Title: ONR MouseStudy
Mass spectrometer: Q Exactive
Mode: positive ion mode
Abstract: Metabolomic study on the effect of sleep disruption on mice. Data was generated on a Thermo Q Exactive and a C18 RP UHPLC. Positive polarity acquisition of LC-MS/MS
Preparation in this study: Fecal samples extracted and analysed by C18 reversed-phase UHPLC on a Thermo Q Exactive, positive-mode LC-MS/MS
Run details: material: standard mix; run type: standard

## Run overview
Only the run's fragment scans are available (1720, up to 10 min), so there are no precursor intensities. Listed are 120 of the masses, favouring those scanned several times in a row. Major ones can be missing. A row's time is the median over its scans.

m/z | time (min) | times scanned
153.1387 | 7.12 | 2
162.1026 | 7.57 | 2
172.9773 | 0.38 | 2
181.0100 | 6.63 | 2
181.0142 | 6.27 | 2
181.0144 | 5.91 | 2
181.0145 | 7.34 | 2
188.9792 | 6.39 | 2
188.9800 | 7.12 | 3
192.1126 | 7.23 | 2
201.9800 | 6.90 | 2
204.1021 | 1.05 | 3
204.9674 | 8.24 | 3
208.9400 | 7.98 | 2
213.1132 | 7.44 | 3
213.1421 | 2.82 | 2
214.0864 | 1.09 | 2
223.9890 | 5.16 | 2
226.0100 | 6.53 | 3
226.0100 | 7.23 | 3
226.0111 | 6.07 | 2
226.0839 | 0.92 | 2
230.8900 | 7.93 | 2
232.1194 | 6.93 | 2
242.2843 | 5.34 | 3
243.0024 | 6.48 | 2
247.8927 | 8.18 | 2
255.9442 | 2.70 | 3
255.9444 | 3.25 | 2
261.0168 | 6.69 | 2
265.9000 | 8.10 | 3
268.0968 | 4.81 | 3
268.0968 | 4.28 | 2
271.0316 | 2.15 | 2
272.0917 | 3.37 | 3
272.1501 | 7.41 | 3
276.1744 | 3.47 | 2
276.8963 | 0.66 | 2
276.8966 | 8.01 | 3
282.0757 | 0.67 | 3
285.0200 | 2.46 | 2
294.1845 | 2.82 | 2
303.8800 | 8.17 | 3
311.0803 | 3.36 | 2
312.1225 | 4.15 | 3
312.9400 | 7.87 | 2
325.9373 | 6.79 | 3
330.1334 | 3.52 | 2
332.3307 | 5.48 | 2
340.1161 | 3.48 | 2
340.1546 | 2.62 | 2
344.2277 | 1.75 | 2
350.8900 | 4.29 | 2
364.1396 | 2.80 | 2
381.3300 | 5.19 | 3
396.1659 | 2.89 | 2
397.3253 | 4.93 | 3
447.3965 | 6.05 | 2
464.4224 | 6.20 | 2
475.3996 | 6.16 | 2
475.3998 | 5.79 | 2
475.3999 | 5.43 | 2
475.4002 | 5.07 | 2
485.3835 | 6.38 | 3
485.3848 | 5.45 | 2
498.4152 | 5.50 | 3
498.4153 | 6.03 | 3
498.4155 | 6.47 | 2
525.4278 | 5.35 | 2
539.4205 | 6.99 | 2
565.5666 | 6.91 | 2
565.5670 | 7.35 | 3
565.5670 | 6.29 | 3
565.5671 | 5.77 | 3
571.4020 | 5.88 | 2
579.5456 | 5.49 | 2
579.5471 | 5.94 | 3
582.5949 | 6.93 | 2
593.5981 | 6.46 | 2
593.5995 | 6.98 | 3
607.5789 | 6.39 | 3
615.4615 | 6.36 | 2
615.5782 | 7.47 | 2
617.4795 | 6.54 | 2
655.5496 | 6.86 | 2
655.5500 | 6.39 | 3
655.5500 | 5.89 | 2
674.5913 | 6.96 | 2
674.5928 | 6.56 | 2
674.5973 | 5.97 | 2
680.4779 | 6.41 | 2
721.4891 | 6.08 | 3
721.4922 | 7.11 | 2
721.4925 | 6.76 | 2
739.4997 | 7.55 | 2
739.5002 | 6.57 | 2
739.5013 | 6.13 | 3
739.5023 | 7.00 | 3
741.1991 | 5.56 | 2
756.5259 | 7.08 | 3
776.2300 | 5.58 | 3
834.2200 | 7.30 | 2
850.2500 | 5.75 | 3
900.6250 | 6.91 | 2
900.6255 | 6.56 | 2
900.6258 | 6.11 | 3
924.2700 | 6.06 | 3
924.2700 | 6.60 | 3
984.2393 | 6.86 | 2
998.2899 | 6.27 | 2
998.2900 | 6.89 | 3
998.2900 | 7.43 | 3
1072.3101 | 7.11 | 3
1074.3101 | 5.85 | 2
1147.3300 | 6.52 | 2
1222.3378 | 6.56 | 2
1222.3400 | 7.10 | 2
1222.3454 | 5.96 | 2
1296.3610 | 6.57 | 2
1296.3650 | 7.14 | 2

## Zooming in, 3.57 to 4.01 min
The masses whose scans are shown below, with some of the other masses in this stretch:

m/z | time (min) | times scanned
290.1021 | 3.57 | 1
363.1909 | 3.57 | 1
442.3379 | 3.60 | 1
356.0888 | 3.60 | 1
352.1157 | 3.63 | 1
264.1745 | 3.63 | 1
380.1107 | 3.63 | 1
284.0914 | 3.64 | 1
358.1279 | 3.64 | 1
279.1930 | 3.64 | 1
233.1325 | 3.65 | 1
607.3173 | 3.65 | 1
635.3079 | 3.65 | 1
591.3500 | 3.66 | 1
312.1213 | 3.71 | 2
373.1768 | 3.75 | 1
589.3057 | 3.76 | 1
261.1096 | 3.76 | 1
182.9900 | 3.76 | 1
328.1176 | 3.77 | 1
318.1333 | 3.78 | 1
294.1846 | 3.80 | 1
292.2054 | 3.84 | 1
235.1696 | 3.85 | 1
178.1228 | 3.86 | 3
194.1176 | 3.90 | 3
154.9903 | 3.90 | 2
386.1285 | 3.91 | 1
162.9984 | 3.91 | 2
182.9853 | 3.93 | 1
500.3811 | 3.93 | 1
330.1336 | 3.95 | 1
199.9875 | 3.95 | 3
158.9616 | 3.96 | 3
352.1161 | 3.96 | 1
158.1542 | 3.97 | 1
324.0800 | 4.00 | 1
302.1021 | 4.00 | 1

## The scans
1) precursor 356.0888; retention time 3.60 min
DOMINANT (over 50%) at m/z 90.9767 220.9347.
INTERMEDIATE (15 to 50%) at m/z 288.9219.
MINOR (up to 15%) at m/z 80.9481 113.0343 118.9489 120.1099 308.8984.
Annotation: Best ion formula, uncertain: C17H19KNO5+. Another ion of the same compound would help confirm this. Much of the strong signal is not assigned to this ion.

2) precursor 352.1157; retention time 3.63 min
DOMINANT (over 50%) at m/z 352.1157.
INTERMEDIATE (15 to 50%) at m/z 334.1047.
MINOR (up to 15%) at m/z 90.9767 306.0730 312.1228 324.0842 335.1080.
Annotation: Losses from the precursor: H2O to 334.1047. C18H19NNaO5+; most likely C18H19NO5 as [M+Na]+. No structure assigned. Estimated probability 0.74.

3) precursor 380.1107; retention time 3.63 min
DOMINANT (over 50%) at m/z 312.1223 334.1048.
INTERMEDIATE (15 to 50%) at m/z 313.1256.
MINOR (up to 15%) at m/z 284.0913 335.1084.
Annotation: Losses from the precursor: CH2O2 to 334.1048. C19H19NNaO6+; most likely C19H19NO6 as [M+Na]+. No structure assigned. Another ion of the same compound would help confirm this. Estimated probability 0.82.

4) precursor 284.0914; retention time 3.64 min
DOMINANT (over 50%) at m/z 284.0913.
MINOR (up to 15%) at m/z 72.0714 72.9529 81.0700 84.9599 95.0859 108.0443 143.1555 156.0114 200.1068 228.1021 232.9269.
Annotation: Unknown.

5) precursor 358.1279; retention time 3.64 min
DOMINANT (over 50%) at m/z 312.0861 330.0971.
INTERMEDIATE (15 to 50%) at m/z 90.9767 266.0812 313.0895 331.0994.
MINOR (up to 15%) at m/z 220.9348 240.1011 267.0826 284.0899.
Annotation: Comes out with scan 3, and the two masses fit one molecule, C19H19NO6, as [M+Na]+ there and [M+H]+ here. The ion is then C19H20NO6+.
Ranked candidates for C19H19NO6 [M+H]+: CCOC(=O)c1cn2c(cc1=O)-c1cc3c(cc1CC2)OCC(O)CO3 (0.10) | other (0.90)

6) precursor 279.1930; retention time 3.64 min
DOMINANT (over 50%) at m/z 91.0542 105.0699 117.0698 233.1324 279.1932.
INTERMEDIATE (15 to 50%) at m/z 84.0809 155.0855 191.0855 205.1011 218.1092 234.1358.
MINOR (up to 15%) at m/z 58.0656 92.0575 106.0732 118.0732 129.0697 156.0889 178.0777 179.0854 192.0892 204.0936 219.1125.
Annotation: Best ion formula, uncertain: C20H24N+. What was isolated is the M+1 isotope of that ion. Estimated probability 0.72.

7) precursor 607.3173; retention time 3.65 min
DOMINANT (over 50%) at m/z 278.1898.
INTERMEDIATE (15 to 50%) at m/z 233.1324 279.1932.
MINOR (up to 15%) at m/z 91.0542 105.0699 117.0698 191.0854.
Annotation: No annotation.

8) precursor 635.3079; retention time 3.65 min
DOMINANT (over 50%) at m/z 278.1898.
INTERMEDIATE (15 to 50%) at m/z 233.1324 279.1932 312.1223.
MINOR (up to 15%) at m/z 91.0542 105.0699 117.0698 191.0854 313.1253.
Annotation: Best ion formula, uncertain: C34H43N4O8+. This scan alone may not settle the call. Estimated probability 0.87.

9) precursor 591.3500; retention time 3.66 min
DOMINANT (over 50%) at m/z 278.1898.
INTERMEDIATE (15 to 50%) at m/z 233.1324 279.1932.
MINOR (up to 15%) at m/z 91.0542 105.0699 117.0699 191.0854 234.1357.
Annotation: Unknown.

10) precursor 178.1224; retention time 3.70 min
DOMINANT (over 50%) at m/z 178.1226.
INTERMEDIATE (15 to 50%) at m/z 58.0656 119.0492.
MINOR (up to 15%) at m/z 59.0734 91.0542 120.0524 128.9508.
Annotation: Peaks explained: 119.0492 C8H7O+, 58.0656 C3H8N+. Composition C11H16NO+; not identified further. Estimated probability 1.00. Likely class: Benzene and substituted derivatives.
Ranked candidates for C11H16NO [M]+: (3-formylphenyl)methyl-trimethylazanium, C[N+](C)(C)Cc1cccc(C=O)c1 (0.34) | (2-formylphenyl)methyl-trimethylazanium, C[N+](C)(C)Cc1ccccc1C=O (0.27) | trimethyl(phenacyl)azanium, C[N+](C)(C)CC(=O)c1ccccc1 (0.16) | (4-formylphenyl)methyl-trimethylazanium, C[N+](C)(C)Cc1ccc(C=O)cc1 (0.04) | other (0.19)

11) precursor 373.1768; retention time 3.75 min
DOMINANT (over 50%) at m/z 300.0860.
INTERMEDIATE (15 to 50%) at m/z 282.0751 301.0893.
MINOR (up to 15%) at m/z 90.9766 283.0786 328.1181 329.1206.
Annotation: Losses from the precursor: C2H7N to 328.1181. Ranked ion formulas (unconfirmed): C20H25N2O5+ 0.17.

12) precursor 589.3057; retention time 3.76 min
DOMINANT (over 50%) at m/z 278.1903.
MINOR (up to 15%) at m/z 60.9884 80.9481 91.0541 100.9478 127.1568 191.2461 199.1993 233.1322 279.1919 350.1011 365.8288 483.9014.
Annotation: Best ion formula, uncertain: C33H41N4O6+. This scan alone may not settle the call. Estimated probability 0.67.

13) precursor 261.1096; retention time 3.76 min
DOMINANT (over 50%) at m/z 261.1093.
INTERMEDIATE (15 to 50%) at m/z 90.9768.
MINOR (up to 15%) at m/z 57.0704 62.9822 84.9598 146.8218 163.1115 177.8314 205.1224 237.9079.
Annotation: Likely inorganic or metal-containing ion. Estimated probability 0.80.

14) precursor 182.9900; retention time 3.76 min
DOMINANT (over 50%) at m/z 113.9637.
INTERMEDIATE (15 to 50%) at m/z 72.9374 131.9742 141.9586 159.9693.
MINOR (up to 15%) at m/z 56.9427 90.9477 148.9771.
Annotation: Likely inorganic or metal-containing ion. Estimated probability 0.80.

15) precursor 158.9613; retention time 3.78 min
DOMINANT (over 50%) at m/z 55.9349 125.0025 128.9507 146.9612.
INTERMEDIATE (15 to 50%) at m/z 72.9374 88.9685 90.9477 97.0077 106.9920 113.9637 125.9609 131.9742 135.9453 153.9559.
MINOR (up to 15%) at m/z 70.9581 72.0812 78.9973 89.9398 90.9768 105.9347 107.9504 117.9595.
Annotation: Likely salt cluster ion. Estimated probability 0.80.

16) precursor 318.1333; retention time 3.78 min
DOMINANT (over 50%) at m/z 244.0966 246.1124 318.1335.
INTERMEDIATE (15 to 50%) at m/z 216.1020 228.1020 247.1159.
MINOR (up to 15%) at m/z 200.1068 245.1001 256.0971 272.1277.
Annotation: C17H20NO5+; most likely C17H19NO5 as [M+H]+. No structure assigned. Estimated probability 0.95.

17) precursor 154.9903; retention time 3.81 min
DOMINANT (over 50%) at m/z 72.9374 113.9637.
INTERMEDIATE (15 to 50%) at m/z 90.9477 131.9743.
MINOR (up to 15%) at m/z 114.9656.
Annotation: Likely inorganic or metal-containing ion. Estimated probability 0.80.

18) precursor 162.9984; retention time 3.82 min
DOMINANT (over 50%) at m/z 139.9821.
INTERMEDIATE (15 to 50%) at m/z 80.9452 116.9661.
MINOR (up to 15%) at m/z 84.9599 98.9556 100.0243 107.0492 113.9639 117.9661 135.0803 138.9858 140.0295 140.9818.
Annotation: Likely inorganic or metal-containing ion. Estimated probability 0.80.

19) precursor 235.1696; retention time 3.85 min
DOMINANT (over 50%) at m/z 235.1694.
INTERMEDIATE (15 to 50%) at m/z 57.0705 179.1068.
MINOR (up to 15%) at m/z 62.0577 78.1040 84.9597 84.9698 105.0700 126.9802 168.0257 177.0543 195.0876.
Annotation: Assigned ions: 179.1068 C11H15O2+, 105.0700 C8H9+, 57.0705 C4H9+. C15H23O2+; most likely C15H22O2 as [M+H]+. No structure assigned. Estimated probability 0.97.
Ranked candidates for C15H22O2 [M+H]+: 3,5-Ditert-butyl-4-hydroxybenzaldehyde, CC(C)(C)c1cc(C=O)cc(C(C)(C)C)c1O (0.27) | other (0.73)

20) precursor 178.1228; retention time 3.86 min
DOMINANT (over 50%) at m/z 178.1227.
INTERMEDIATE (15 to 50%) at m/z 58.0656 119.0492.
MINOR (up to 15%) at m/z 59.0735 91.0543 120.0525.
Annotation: Assigned product ions: 119.0492 C8H7O+, 91.0543 C7H7+, 58.0656 C3H8N+. Composition C11H16NO+; not identified further. Estimated probability 1.00. Likely class: Benzene and substituted derivatives.
Ranked candidates for C11H16NO [M]+: (3-formylphenyl)methyl-trimethylazanium, C[N+](C)(C)Cc1cccc(C=O)c1 (0.34) | (2-formylphenyl)methyl-trimethylazanium, C[N+](C)(C)Cc1ccccc1C=O (0.27) | trimethyl(phenacyl)azanium, C[N+](C)(C)CC(=O)c1ccccc1 (0.16) | (4-formylphenyl)methyl-trimethylazanium, C[N+](C)(C)Cc1ccc(C=O)cc1 (0.04) | other (0.19)

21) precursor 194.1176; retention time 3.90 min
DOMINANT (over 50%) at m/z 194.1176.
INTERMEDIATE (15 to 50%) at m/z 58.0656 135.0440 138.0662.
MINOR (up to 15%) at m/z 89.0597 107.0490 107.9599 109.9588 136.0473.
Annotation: Losses from the precursor: C3H9N to 135.0440. C11H16NO2+; most likely C11H16NO2 as [M]+. No structure assigned. Estimated probability 0.85.
Ranked candidates for C11H16NO2 [M]+: (4-carboxyphenyl)methyl-trimethylazanium, C[N+](C)(C)Cc1ccc(C(=O)O)cc1 (0.55) | (3-carboxyphenyl)methyl-trimethylazanium, C[N+](C)(C)Cc1cccc(C(=O)O)c1 (0.06) | other (0.39)

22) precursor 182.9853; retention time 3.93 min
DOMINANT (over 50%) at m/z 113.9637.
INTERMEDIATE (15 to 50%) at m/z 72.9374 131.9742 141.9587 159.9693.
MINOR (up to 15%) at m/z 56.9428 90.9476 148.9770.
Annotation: Likely inorganic or metal-containing ion. Estimated probability 0.80.

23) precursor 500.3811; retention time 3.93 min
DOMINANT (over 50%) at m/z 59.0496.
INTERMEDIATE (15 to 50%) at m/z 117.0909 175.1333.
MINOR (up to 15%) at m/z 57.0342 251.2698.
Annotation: [M+NH4]+ of C24H50O9, probably PPG (8), CC(O)COC(C)COC(C)COC(C)COC(C)COC(C)COC(C)COC(C)CO. Estimated probability 0.72. Likely class: Organooxygen compounds.
Ranked candidates for C24H50O9 [M+NH4]+: PPG (8), CC(O)COC(C)COC(C)COC(C)COC(C)COC(C)COC(C)COC(C)CO (0.72) | CC(O)COC(C)COC(C)COC(C)COCC(C)OCC(C)OCC(C)OCC(C)O (0.06) | other (0.22)

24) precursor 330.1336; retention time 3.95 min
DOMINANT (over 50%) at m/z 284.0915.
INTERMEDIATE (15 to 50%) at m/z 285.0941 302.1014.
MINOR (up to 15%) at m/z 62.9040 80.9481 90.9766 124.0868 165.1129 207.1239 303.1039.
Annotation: C18H20NO5+; most likely C18H19NO5 as [M+H]+. No structure assigned. Estimated probability 0.97.

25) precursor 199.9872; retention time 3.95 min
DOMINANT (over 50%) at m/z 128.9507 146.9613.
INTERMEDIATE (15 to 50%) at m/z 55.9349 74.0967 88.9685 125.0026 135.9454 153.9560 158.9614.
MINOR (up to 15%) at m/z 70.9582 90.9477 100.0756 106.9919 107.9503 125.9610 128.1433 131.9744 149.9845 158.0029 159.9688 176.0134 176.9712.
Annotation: Likely inorganic or metal-containing ion. Estimated probability 0.80.

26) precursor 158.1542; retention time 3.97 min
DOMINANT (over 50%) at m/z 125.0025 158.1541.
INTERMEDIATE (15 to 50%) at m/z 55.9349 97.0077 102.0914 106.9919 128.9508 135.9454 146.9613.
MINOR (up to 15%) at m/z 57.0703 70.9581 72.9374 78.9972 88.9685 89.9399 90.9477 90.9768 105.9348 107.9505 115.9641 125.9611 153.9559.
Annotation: Losses from the precursor: C4H8 to 102.0914. Fragment formulas: 102.0914 C5H12NO+, 57.0703 C4H9+. C9H20NO+; most likely C9H19NO as [M+H]+. No structure assigned. Much of the strong signal is not assigned to this ion.

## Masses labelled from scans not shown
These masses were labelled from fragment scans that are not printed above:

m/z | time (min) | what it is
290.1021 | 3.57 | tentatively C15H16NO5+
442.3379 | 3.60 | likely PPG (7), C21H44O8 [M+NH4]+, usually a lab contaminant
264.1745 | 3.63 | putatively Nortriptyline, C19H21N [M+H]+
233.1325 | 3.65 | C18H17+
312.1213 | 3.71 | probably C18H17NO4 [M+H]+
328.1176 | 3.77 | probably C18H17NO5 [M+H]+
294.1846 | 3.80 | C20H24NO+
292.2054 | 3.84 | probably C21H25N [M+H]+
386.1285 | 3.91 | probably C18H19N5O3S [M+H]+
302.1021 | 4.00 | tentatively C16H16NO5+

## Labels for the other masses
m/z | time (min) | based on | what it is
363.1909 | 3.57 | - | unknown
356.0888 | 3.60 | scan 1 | tentatively C17H19KNO5+ (the spectrum may be mixed)
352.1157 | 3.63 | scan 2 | probably C18H19NO5 [M+Na]+
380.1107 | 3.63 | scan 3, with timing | probably [M+Na]+ of the molecule that gives 358.1279 (C19H19NO6)
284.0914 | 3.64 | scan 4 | unknown
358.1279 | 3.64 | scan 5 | probably C19H19NO6 [M+H]+
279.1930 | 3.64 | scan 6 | perhaps an isotope peak of C20H24N+
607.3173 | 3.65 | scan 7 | unknown
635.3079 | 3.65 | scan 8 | tentatively C34H43N4O8+
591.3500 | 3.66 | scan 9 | unknown
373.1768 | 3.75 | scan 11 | unknown
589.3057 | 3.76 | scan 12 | tentatively C33H41N4O6+
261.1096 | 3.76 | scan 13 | probably an inorganic or metal-containing ion
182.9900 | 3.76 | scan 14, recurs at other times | probably an inorganic or metal-containing ion (perhaps background, or a peak's tail)
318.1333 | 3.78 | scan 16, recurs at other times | probably C17H19NO5 [M+H]+ (perhaps background, or a peak's tail)
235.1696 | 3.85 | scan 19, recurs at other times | probably C15H22O2 [M+H]+ (perhaps background, or a peak's tail)
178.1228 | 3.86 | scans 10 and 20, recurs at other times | C11H16NO+ (perhaps background, or a peak's tail)
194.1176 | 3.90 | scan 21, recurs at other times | probably C11H16NO2 [M]+ (perhaps background, or a peak's tail)
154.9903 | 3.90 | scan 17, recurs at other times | probably an inorganic or metal-containing ion (perhaps background, or a peak's tail)
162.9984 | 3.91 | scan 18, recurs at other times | probably an inorganic or metal-containing ion (perhaps background, or a peak's tail)
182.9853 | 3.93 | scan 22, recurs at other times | probably an inorganic or metal-containing ion (perhaps background, or a peak's tail)
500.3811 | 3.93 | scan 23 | likely PPG (8), C24H50O9 [M+NH4]+, usually a lab contaminant
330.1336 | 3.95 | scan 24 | probably C18H19NO5 [M+H]+
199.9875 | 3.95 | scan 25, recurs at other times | probably an inorganic or metal-containing ion (perhaps background, or a peak's tail)
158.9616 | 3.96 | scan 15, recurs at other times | probably a salt cluster ion (perhaps background, or a peak's tail)
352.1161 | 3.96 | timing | probably [M+Na]+ of the molecule that gives 330.1336 (C18H19NO5)
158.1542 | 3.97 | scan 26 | probably C9H19NO [M+H]+ (the spectrum may be mixed)
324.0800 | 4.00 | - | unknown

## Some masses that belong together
- At 3.64 min, 2 masses probably come from one molecule, C19H19NO6: 358.1279 [M+H]+ and 380.1107 [M+Na]+.
- At 3.95 min, 2 masses probably come from one molecule, C18H19NO5: 330.1336 [M+H]+ and 352.1161 [M+Na]+.